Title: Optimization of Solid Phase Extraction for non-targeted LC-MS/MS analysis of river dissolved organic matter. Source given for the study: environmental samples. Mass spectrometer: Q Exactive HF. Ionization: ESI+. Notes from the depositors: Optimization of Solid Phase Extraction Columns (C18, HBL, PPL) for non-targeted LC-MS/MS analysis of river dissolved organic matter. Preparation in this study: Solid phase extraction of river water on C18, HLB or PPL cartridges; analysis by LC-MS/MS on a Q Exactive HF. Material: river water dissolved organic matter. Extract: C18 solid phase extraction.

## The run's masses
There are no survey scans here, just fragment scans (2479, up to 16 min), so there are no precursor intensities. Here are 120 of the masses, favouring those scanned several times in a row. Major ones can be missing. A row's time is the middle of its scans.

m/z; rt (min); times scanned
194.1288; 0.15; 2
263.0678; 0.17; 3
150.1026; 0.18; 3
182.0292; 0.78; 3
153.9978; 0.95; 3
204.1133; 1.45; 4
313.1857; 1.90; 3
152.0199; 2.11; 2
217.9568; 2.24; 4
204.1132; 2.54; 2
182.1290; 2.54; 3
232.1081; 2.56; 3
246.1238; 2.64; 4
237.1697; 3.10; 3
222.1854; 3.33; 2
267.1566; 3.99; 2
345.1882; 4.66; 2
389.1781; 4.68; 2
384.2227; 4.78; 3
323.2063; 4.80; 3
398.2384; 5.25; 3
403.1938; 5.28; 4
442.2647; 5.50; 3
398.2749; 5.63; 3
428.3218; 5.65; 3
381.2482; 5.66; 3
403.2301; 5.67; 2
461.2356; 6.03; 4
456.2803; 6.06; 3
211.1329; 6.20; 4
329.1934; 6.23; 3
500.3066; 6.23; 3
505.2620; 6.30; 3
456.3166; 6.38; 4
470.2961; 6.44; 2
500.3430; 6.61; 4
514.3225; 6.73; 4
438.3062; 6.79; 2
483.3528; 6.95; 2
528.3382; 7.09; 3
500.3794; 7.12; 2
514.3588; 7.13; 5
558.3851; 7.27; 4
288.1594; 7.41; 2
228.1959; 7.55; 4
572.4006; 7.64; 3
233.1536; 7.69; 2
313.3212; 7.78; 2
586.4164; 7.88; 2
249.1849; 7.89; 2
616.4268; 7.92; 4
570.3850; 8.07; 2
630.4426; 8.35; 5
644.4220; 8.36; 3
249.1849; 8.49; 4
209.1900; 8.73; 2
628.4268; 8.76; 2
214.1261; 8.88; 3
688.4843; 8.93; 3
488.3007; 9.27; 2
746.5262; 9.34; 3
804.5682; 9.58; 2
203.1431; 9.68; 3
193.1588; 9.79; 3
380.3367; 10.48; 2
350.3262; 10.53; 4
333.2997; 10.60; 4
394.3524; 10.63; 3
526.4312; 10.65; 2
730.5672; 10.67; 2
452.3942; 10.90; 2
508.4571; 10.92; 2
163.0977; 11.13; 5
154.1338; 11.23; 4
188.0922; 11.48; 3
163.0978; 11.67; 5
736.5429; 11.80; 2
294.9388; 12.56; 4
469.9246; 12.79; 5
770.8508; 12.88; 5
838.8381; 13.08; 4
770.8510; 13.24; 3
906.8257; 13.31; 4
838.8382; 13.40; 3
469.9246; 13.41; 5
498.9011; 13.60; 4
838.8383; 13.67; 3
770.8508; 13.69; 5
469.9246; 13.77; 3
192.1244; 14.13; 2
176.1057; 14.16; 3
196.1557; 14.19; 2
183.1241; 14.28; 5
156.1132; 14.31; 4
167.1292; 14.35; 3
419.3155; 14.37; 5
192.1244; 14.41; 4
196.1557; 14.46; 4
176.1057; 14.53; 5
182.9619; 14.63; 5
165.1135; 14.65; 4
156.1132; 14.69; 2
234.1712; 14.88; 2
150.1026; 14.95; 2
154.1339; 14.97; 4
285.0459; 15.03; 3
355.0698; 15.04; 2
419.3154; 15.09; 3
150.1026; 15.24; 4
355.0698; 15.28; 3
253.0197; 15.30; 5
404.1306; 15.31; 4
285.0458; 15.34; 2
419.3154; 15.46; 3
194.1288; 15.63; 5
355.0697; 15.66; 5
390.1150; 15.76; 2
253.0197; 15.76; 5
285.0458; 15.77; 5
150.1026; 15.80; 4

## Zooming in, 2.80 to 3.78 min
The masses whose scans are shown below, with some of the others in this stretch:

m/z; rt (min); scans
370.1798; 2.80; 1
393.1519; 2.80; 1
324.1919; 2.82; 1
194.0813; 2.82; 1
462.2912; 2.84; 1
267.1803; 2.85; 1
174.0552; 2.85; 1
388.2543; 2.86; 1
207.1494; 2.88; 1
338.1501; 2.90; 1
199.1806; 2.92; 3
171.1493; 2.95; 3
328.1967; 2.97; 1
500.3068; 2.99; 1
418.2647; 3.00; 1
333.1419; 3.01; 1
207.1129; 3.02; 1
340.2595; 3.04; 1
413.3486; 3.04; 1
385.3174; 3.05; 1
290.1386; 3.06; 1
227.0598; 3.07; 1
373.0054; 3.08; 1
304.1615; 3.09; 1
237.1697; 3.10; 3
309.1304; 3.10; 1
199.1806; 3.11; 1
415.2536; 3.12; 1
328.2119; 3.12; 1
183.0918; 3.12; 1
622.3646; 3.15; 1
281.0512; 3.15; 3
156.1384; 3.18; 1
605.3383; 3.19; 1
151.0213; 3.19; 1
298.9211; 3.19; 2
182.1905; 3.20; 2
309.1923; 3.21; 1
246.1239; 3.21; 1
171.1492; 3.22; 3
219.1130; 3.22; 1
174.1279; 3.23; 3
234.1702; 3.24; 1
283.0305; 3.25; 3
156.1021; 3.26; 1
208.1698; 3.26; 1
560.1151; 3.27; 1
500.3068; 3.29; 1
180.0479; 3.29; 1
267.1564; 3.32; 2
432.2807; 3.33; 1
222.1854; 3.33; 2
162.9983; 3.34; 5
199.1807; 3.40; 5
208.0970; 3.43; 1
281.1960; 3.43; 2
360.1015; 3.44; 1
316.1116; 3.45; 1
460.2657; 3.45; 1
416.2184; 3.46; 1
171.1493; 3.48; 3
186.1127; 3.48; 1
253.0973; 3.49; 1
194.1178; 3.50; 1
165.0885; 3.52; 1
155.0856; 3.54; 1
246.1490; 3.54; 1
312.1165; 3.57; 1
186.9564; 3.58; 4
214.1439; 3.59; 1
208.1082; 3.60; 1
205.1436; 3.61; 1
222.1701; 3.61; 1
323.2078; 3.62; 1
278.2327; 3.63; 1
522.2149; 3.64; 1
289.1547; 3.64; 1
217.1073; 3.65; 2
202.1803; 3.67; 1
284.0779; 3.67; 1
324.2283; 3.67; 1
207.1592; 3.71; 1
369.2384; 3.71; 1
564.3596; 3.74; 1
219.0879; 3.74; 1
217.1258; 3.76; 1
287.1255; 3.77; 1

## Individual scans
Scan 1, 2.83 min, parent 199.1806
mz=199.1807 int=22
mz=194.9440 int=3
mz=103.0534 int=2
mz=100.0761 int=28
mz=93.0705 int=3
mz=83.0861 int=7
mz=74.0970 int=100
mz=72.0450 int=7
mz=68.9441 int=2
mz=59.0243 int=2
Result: Likely formula C11H22N2O ([M+H]+, ion C11H23N2O+). Class: Organic carbonic acids and derivatives.
Structure candidates for C11H22N2O [M+H]+, most likely first: 3-cyclohexyl-1,1-diethylurea, CCN(CC)C(=O)NC1CCCCC1 20%; something else 80%
Annotated peaks: 199.1807 = precursor; 100.0761 = C5H10NO+ (C6H13N lost); 83.0861 = C6H11+ (C5H12N2O lost); 74.0970 = C4H12N+ (C7H11NO lost); 72.0450 = C3H6NO+ (C8H17N lost)

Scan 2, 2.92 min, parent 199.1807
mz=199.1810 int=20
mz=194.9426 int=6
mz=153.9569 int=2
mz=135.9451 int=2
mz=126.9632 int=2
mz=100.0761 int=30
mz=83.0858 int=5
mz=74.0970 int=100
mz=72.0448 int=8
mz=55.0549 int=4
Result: Likely formula C11H22N2O ([M+H]+, ion C11H23N2O+). Class: Organic carbonic acids and derivatives.
Structure candidates for C11H22N2O [M+H]+, most likely first: 3-cyclohexyl-1,1-diethylurea, CCN(CC)C(=O)NC1CCCCC1 20%; something else 80%
Annotated peaks: 199.1810 = precursor; 100.0761 = C5H10NO+ (C6H13N lost); 83.0858 = C6H11+ (C5H12N2O lost); 74.0970 = C4H12N+ (C7H11NO lost); 72.0448 = C3H6NO+ (C8H17N lost)

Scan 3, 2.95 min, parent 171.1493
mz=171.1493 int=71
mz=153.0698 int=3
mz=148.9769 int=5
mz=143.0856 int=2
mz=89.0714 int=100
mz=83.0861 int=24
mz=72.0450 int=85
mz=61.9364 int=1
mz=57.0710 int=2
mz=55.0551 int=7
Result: Likely formula C9H18N2O ([M+H]+, ion C9H19N2O+).
Structure candidates for C9H18N2O [M+H]+, most likely first: 3-Cyclohexyl-1,1-dimethylurea, CN(C)C(=O)NC1CCCCC1 24%; something else 76%
Annotated peaks: 171.1493 = precursor; 89.0714 = C3H9N2O+ (C6H10 lost); 83.0861 = C6H11+ (C3H8N2O lost); 72.0450 = C3H6NO+ (C6H13N lost); 55.0551 = C4H7+ (C5H12N2O lost)

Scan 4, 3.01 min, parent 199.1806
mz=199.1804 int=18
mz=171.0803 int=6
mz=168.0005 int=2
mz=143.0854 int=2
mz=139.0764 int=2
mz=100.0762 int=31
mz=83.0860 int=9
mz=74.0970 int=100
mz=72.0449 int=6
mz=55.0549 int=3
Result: Likely formula C11H22N2O ([M+H]+, ion C11H23N2O+). Class: Organic carbonic acids and derivatives.
Structure candidates for C11H22N2O [M+H]+, most likely first: 3-cyclohexyl-1,1-diethylurea, CCN(CC)C(=O)NC1CCCCC1 20%; something else 80%
Annotated peaks: 199.1804 = precursor; 100.0762 = C5H10NO+ (C6H13N lost); 83.0860 = C6H11+ (C5H12N2O lost); 74.0970 = C4H12N+ (C7H11NO lost); 72.0449 = C3H6NO+ (C8H17N lost)

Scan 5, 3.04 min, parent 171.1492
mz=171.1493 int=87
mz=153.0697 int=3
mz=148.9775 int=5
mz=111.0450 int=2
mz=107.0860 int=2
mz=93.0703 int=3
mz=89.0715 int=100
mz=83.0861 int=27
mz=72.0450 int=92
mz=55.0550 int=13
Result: Likely formula C9H18N2O ([M+H]+, ion C9H19N2O+).
Structure candidates for C9H18N2O [M+H]+, most likely first: 3-Cyclohexyl-1,1-dimethylurea, CN(C)C(=O)NC1CCCCC1 24%; something else 76%
Annotated peaks: 171.1493 = precursor; 89.0715 = C3H9N2O+ (C6H10 lost); 83.0861 = C6H11+ (C3H8N2O lost); 72.0450 = C3H6NO+ (C6H13N lost); 55.0550 = C4H7+ (C5H12N2O lost)

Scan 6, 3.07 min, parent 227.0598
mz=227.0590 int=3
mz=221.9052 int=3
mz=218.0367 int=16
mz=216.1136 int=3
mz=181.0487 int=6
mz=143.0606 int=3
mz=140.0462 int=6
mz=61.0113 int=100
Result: Best ion formula, uncertain: C8H11N4O2S+. This ion alone may not settle the call.
Annotated peaks: 227.0590 = precursor; 140.0462 = C5H6N3O2+ (C3H5NS lost); 61.0113 = C2H5S+ (C6H6N4O2 lost)

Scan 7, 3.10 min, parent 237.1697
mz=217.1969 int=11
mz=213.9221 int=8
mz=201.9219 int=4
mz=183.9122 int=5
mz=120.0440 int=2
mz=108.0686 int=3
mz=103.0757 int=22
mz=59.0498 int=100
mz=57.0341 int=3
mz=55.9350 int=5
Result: Likely formula C11H24O5 ([M+H]+, ion C11H25O5+).
Annotated peaks: 103.0757 = C5H11O2+ (C6H14O3 lost); 59.0498 = C3H7O+ (C8H18O4 lost)

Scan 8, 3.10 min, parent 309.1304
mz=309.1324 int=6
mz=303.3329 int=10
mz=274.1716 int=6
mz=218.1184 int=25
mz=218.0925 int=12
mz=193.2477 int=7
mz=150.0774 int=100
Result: Low-mass fragments fit 150.0774 C6H8N5+. Candidate ion formulas, none certain: C12H17N6O4+ 0.16. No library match.

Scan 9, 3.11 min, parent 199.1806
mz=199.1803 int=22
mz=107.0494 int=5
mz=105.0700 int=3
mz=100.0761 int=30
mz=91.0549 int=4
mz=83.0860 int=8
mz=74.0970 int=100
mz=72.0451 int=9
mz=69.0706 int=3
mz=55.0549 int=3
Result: Likely formula C11H22N2O ([M+H]+, ion C11H23N2O+). Class: Organic carbonic acids and derivatives.
Structure candidates for C11H22N2O [M+H]+, most likely first: 3-cyclohexyl-1,1-diethylurea, CCN(CC)C(=O)NC1CCCCC1 20%; something else 80%
Annotated peaks: 199.1803 = precursor; 107.0494 = C7H7O+; 100.0761 = C5H10NO+ (C6H13N lost); 83.0860 = C6H11+ (C5H12N2O lost); 74.0970 = C4H12N+ (C7H11NO lost); 72.0451 = C3H6NO+ (C8H17N lost)

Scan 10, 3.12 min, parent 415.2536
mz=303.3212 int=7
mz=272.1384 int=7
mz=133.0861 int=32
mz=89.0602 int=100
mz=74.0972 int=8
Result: Likely Nonaethylene glycol, OCCOCCOCCOCCOCCOCCOCCOCCOCCO (C18H38O10, [M+H]+).
Structure candidates for C18H38O10 [M+H]+, most likely first: Nonaethylene glycol, OCCOCCOCCOCCOCCOCCOCCOCCOCCO 81%; OCCOCCOCCOCC(COCCO)COCCOCCOCCO 8%; something else 11%
Annotated peaks: 133.0861 = C6H13O3+; 89.0602 = C4H9O2+

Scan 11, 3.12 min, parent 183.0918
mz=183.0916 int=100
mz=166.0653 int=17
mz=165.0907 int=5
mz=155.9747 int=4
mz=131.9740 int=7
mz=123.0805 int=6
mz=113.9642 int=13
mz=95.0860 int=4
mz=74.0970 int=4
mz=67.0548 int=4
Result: Best ion formula, uncertain: C12H11N2+.

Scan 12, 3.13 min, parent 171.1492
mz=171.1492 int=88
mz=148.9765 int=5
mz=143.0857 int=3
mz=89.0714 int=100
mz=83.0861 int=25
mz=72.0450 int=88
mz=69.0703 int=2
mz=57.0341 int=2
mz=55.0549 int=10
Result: Likely formula C9H18N2O ([M+H]+, ion C9H19N2O+).
Structure candidates for C9H18N2O [M+H]+, most likely first: 3-Cyclohexyl-1,1-dimethylurea, CN(C)C(=O)NC1CCCCC1 24%; something else 76%
Annotated peaks: 171.1492 = precursor; 89.0714 = C3H9N2O+ (C6H10 lost); 83.0861 = C6H11+ (C3H8N2O lost); 72.0450 = C3H6NO+ (C6H13N lost); 55.0549 = C4H7+ (C5H12N2O lost)

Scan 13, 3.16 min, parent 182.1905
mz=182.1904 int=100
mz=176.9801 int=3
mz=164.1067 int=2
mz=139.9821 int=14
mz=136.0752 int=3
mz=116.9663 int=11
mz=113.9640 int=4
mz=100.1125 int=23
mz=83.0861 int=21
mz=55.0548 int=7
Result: Composition C12H24N+; not identified further. Class: Organonitrogen compounds.
Annotated peaks: 182.1904 = precursor; 100.1125 = C6H14N+ (C6H10 lost); 83.0861 = C6H11+ (C6H13N lost); 55.0548 = C4H7+ (C8H17N lost)

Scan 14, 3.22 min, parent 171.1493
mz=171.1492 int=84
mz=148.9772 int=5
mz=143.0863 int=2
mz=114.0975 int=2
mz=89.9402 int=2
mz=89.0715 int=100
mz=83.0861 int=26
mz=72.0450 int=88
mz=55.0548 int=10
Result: Likely formula C9H18N2O ([M+H]+, ion C9H19N2O+).
Structure candidates for C9H18N2O [M+H]+, most likely first: 3-Cyclohexyl-1,1-dimethylurea, CN(C)C(=O)NC1CCCCC1 24%; something else 76%
Annotated peaks: 171.1492 = precursor; 89.0715 = C3H9N2O+ (C6H10 lost); 83.0861 = C6H11+ (C3H8N2O lost); 72.0450 = C3H6NO+ (C6H13N lost); 55.0548 = C4H7+ (C5H12N2O lost)

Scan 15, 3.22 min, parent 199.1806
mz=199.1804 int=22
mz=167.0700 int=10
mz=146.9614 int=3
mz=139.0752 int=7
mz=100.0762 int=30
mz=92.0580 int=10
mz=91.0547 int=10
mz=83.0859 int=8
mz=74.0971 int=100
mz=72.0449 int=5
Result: Likely formula C11H22N2O ([M+H]+, ion C11H23N2O+). Class: Organic carbonic acids and derivatives.
Structure candidates for C11H22N2O [M+H]+, most likely first: 3-cyclohexyl-1,1-diethylurea, CCN(CC)C(=O)NC1CCCCC1 20%; something else 80%
Annotated peaks: 199.1804 = precursor; 100.0762 = C5H10NO+ (C6H13N lost); 91.0547 = C7H7+; 83.0859 = C6H11+ (C5H12N2O lost); 74.0971 = C4H12N+ (C7H11NO lost); 72.0449 = C3H6NO+ (C8H17N lost)

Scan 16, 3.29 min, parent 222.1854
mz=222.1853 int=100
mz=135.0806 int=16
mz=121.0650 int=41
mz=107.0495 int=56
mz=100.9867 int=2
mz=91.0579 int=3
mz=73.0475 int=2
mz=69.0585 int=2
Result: Composition C14H24NO+; not identified further. Class: Benzene and substituted derivatives.
Annotated peaks: 222.1853 = precursor; 135.0806 = C9H11O+ (C5H13N lost); 121.0650 = C8H9O+ (C6H15N lost); 107.0495 = C7H7O+ (C7H17N lost)

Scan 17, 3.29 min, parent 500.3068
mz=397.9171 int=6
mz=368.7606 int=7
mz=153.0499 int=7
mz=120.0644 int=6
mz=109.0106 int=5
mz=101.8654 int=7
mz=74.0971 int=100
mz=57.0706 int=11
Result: Best ion formula, uncertain: C22H46NO11+. This ion alone may not settle the call.
Annotated peaks: 74.0971 = C4H12N+; 57.0706 = C4H9+

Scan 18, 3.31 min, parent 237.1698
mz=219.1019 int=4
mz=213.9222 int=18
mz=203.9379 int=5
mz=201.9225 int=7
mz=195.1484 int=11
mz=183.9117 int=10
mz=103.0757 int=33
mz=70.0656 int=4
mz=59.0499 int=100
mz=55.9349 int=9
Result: Likely formula C11H24O5 ([M+H]+, ion C11H25O5+). Class: Organooxygen compounds.
Structure candidates for C11H24O5 [M+H]+, most likely first: 1-[1-[2-(2-methoxyethoxy)ethoxy]propan-2-yloxy]propan-2-ol, COCCOCCOCC(C)OCC(C)O 11%; COCCOCCOCC(C)OCCOC (in silico) 6%; COCCOCCCOCCOCCOC (in silico) 4%; 2-[2-[2-(2-methoxyethoxy)ethoxy]propoxy]propan-1-ol, COCCOCCOC(C)COC(C)CO 4%; something else 75%
Annotated peaks: 103.0757 = C5H11O2+ (C6H14O3 lost); 59.0499 = C3H7O+ (C8H18O4 lost)

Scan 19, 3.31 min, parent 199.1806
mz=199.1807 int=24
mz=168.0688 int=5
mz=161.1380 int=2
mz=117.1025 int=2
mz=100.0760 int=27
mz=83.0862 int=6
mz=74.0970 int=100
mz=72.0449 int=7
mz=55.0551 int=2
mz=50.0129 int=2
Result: Likely formula C11H22N2O ([M+H]+, ion C11H23N2O+). Class: Organic carbonic acids and derivatives.
Structure candidates for C11H22N2O [M+H]+, most likely first: 3-cyclohexyl-1,1-diethylurea, CCN(CC)C(=O)NC1CCCCC1 20%; something else 80%
Annotated peaks: 199.1807 = precursor; 100.0760 = C5H10NO+ (C6H13N lost); 83.0862 = C6H11+ (C5H12N2O lost); 74.0970 = C4H12N+ (C7H11NO lost); 72.0449 = C3H6NO+ (C8H17N lost)

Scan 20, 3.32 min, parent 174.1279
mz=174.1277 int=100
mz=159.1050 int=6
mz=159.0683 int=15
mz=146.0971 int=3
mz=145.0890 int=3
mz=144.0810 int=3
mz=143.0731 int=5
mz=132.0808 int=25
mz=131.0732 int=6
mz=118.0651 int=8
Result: Likely 2,2,4-Trimethyl-1,2-dihydroquinoline, CC1=CC(C)(C)Nc2ccccc21 (C12H15N, [M+H]+).
Structure candidates for C12H15N [M+H]+, most likely first: 2,2,4-Trimethyl-1,2-dihydroquinoline, CC1=CC(C)(C)Nc2ccccc21 71%; something else 29%
Annotated peaks: 174.1277 = precursor; 159.1050 = C11H13N+•; 146.0971 = C10H12N+ (C2H4 lost); 145.0890 = C10H11N+•; 144.0810 = C10H10N+ (C2H6 lost); 132.0808 = C9H10N+ (C3H6 lost); 131.0732 = C9H9N+•; 118.0651 = C8H8N+ (C4H8 lost)

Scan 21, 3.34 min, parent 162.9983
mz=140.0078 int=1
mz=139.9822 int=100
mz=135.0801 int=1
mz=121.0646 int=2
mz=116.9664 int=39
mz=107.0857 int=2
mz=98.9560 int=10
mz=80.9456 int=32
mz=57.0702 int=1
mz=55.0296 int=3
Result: Reads as inorganic or metal-containing ion.

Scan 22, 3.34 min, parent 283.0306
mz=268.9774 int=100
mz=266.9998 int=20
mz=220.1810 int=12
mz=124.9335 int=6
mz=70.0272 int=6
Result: Reads as inorganic or metal-containing ion. This scan alone may not settle the call.

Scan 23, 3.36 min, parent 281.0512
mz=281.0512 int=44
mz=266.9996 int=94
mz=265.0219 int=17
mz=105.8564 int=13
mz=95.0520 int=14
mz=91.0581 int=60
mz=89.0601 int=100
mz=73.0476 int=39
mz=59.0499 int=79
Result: Reads as siloxane background ion. This scan alone may not settle the call.

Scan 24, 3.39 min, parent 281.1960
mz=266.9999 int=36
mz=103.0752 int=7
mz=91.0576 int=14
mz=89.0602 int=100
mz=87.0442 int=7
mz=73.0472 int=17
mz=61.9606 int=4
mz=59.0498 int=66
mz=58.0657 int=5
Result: Likely formula C13H28O6 ([M+H]+, ion C13H29O6+). Class: Organooxygen compounds.
Structure candidates for C13H28O6 [M+H]+, most likely first: CC(O)COC(C)COC(C)COCCOCCO (in silico) 6%; CC(CO)OCC(C)OCC(C)OCCOCCO (in silico) 6%; OCCCOCCCOCCCOCCOCCO (in silico) 3%; something else 85%
Annotated peaks: 103.0752 = C5H11O2+ (C8H18O4 lost); 89.0602 = C4H9O2+ (C9H20O4 lost); 87.0442 = C4H7O2+; 59.0498 = C3H7O+

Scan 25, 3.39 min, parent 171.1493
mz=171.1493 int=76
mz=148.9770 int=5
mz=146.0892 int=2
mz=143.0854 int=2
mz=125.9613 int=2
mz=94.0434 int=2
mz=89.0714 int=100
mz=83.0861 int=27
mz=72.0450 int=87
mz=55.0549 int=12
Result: Likely formula C9H18N2O ([M+H]+, ion C9H19N2O+).
Structure candidates for C9H18N2O [M+H]+, most likely first: 3-Cyclohexyl-1,1-dimethylurea, CN(C)C(=O)NC1CCCCC1 24%; something else 76%
Annotated peaks: 171.1493 = precursor; 89.0714 = C3H9N2O+ (C6H10 lost); 83.0861 = C6H11+ (C3H8N2O lost); 72.0450 = C3H6NO+ (C6H13N lost); 55.0549 = C4H7+ (C5H12N2O lost)

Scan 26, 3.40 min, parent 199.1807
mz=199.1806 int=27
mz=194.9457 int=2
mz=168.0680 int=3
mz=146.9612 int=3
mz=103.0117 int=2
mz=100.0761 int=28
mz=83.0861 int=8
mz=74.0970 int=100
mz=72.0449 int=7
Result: Likely formula C11H22N2O ([M+H]+, ion C11H23N2O+). Class: Organic carbonic acids and derivatives.
Structure candidates for C11H22N2O [M+H]+, most likely first: 3-cyclohexyl-1,1-diethylurea, CCN(CC)C(=O)NC1CCCCC1 20%; something else 80%
Annotated peaks: 199.1806 = precursor; 100.0761 = C5H10NO+ (C6H13N lost); 83.0861 = C6H11+ (C5H12N2O lost); 74.0970 = C4H12N+ (C7H11NO lost); 72.0449 = C3H6NO+ (C8H17N lost)

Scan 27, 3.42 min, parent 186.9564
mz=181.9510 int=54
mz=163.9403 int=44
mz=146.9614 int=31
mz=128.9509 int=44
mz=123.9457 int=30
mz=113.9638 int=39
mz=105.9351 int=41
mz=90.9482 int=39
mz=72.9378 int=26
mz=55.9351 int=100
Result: Reads as inorganic or metal-containing ion.

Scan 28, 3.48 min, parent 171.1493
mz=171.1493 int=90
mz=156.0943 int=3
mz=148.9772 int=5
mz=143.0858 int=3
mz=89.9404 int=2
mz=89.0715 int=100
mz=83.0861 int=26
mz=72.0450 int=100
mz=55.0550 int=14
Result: Likely formula C9H18N2O ([M+H]+, ion C9H19N2O+).
Structure candidates for C9H18N2O [M+H]+, most likely first: 3-Cyclohexyl-1,1-dimethylurea, CN(C)C(=O)NC1CCCCC1 24%; something else 76%
Annotated peaks: 171.1493 = precursor; 89.0715 = C3H9N2O+ (C6H10 lost); 83.0861 = C6H11+ (C3H8N2O lost); 72.0450 = C3H6NO+ (C6H13N lost); 55.0550 = C4H7+ (C5H12N2O lost)

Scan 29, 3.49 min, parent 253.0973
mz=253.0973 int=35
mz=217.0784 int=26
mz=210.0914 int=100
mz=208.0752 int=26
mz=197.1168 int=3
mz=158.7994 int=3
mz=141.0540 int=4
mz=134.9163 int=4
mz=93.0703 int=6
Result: Tentatively 3-Hydroxycarbamazepine, NC(=O)N1c2ccccc2C=Cc2ccc(O)cc21 or a related isomer (C15H12N2O2, [M+H]+). Class: Benzazepines.
Annotated peaks: 253.0973 = precursor; 210.0914 = C14H12NO+ (HNCO lost); 208.0752 = C14H10NO+ (CH3NO lost); 93.0703 = C7H9+ (C8H4N2O2 lost)

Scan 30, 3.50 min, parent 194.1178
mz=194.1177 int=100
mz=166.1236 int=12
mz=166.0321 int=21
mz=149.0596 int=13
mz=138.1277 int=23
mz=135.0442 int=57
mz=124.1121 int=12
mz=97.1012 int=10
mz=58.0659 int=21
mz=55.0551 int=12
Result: Best ion formula, uncertain: C11H16NO2+.
Annotated peaks: 194.1177 = precursor; 166.1236 = C10H16NO+ (CO lost); 149.0596 = C9H9O2+ (C2H7N lost); 138.1277 = C9H16N+ (C2O2 lost); 135.0442 = C8H7O2+ (C3H9N lost); 124.1121 = C8H14N+ (C3H2O2 lost); 97.1012 = C7H13+ (C4H3NO2 lost); 58.0659 = C3H8N+ (C8H8O2 lost); 55.0551 = C4H7+ (C7H9NO2 lost)

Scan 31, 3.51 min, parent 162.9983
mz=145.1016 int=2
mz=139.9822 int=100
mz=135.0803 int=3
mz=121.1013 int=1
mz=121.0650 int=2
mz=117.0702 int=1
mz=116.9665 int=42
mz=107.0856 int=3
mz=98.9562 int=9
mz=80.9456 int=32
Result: Reads as inorganic or metal-containing ion.

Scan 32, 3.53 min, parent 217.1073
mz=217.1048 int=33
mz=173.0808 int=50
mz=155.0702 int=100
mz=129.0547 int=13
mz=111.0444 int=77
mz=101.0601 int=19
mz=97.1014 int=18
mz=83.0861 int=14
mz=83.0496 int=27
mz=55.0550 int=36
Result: Likely formula C10H16O5 ([M+H]+, ion C10H17O5+).
Annotated peaks: 217.1048 = precursor; 173.0808 = C8H13O4+ (C2H4O lost); 155.0702 = C8H11O3+ (C2H6O2 lost); 129.0547 = C6H9O3+ (C4H8O2 lost); 111.0444 = C6H7O2+ (C4H10O3 lost); 101.0601 = C5H9O2+ (C5H8O3 lost); 97.1014 = C7H13+ (C3H4O5 lost); 83.0861 = C6H11+ (C4H6O5 lost); 83.0496 = C5H7O+ (C5H10O4 lost); 55.0550 = C4H7+ (C6H10O5 lost)

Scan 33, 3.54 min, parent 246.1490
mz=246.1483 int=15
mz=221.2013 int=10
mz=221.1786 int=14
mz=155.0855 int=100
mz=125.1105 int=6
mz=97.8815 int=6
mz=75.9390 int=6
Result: Best ion formula, uncertain: C15H20NO2+.
Annotated peaks: 246.1483 = precursor; 155.0855 = C12H11+ (C3H9NO2 lost)

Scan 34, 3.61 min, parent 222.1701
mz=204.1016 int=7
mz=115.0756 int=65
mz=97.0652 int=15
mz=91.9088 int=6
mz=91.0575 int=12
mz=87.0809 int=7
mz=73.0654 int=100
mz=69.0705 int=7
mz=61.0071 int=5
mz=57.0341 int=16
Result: Likely formula C10H20O4 ([M+NH4]+, ion C10H24NO4+).
Annotated peaks: 115.0756 = C6H11O2+; 97.0652 = C6H9O+; 87.0809 = C5H11O+ (C5H13NO3 lost); 73.0654 = C4H9O+ (C6H15NO3 lost); 69.0705 = C5H9+; 57.0341 = C3H5O+

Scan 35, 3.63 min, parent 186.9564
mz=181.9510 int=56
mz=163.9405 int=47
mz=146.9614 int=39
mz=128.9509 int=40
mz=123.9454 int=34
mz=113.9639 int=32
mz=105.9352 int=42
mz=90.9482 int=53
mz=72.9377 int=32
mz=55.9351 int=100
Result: Reads as inorganic or metal-containing ion.

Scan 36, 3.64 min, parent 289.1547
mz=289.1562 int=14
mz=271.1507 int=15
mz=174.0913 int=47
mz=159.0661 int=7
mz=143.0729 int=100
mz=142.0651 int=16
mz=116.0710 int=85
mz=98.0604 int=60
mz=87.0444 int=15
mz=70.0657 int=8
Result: Likely formula C16H20N2O3 ([M+H]+, ion C16H21N2O3+). Class: Indoles and derivatives.
Annotated peaks: 289.1562 = precursor; 174.0913 = C11H12NO+ (C5H9NO2 lost); 143.0729 = C10H9N+•; 142.0651 = C10H8N+ (C6H13NO3 lost); 116.0710 = C5H10NO2+ (C11H11NO lost); 98.0604 = C5H8NO+ (C11H13NO2 lost); 87.0444 = C4H7O2+; 70.0657 = C4H8N+

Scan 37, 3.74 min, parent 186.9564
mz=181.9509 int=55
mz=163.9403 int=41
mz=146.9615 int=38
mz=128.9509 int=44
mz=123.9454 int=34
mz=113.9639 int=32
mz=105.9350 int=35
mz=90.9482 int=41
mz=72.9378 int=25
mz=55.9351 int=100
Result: Reads as inorganic or metal-containing ion.

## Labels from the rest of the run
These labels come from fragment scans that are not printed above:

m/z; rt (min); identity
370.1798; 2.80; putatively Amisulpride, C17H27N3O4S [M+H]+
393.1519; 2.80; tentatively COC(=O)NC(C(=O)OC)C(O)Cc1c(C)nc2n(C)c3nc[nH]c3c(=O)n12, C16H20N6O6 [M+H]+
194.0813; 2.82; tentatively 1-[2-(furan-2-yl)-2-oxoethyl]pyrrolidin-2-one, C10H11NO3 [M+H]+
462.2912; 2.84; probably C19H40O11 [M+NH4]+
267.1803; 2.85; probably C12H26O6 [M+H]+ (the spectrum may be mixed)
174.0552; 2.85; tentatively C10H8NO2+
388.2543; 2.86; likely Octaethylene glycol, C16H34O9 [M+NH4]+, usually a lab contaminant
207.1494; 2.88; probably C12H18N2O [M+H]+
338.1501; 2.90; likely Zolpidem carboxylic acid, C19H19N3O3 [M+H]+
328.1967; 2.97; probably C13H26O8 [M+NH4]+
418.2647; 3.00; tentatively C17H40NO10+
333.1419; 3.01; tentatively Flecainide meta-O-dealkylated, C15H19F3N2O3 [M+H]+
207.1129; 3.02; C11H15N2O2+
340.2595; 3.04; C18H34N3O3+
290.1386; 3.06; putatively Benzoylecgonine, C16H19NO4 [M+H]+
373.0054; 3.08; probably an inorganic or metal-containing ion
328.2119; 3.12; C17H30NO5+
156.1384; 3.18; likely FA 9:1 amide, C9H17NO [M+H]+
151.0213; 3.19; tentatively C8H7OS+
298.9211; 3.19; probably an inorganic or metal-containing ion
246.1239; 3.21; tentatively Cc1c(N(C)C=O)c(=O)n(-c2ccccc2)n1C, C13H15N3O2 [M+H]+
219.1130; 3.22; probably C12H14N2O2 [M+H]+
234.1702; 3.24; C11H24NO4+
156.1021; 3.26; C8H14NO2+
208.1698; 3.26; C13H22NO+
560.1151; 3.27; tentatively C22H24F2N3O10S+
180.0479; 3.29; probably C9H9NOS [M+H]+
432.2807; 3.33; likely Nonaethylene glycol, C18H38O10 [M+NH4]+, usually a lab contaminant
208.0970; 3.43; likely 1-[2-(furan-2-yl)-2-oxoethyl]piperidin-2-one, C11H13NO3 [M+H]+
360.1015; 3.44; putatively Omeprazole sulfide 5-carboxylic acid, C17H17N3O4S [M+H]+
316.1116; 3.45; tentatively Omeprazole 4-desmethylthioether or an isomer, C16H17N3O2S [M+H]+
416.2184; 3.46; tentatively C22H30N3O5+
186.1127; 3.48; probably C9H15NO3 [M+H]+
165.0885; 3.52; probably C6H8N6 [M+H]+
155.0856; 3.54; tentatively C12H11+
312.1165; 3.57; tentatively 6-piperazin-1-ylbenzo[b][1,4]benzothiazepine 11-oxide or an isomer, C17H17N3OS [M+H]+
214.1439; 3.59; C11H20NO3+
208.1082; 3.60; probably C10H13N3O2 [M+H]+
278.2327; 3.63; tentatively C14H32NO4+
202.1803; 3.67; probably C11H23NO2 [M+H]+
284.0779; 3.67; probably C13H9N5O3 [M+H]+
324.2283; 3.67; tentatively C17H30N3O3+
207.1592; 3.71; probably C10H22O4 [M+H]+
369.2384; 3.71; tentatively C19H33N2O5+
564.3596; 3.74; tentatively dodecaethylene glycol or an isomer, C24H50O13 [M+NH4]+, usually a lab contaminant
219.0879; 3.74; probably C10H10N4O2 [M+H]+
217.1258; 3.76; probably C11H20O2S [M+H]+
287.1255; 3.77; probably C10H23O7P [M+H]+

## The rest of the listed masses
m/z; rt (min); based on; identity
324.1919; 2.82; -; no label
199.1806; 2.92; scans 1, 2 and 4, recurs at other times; probably C11H22N2O [M+H]+ (perhaps background, or a peak's tail)
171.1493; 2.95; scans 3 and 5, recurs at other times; probably C9H18N2O [M+H]+ (perhaps background, or a peak's tail)
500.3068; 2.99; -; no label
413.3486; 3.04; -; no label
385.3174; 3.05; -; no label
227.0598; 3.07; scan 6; tentatively C8H11N4O2S+
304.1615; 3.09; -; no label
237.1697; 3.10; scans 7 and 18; probably C11H24O5 [M+H]+
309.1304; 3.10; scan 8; no label
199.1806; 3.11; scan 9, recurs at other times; probably C11H22N2O [M+H]+ (perhaps background, or a peak's tail)
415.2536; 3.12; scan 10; likely Nonaethylene glycol, C18H38O10 [M+H]+, usually a lab contaminant
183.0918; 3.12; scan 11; tentatively C12H11N2+
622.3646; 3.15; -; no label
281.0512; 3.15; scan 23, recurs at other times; probably a siloxane background ion (perhaps background, or a peak's tail)
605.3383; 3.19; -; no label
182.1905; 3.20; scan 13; C12H24N+
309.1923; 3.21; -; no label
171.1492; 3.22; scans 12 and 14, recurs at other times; probably C9H18N2O [M+H]+ (perhaps background, or a peak's tail)
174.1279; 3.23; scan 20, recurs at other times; likely 2,2,4-Trimethyl-1,2-dihydroquinoline, C12H15N [M+H]+, usually a lab contaminant (perhaps background, or a peak's tail)
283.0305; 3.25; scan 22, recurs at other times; probably an inorganic or metal-containing ion (perhaps background, or a peak's tail)
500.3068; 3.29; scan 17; tentatively C22H46NO11+
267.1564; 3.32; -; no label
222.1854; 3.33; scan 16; C14H24NO+
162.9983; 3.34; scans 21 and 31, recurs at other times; probably an inorganic or metal-containing ion (perhaps background, or a peak's tail)
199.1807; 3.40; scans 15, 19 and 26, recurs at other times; probably C11H22N2O [M+H]+ (perhaps background, or a peak's tail)
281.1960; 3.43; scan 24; probably C13H28O6 [M+H]+
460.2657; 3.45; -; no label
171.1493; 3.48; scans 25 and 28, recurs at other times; probably C9H18N2O [M+H]+ (perhaps background, or a peak's tail)
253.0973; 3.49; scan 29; tentatively 3-Hydroxycarbamazepine or an isomer, C15H12N2O2 [M+H]+
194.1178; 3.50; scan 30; tentatively C11H16NO2+
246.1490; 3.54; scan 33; tentatively C15H20NO2+
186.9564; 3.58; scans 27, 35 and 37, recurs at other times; probably an inorganic or metal-containing ion (perhaps background, or a peak's tail)
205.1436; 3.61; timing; probably [M+H]+ of the molecule that gives 222.1701 (C10H20O4)
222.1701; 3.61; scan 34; probably C10H20O4 [M+NH4]+
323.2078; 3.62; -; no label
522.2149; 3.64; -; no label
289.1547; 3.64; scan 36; probably C16H20N2O3 [M+H]+
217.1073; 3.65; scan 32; probably C10H16O5 [M+H]+

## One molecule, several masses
- At 3.61 min, 2 masses probably come from one molecule, C10H20O4: 222.1701 [M+NH4]+ and 205.1436 [M+H]+.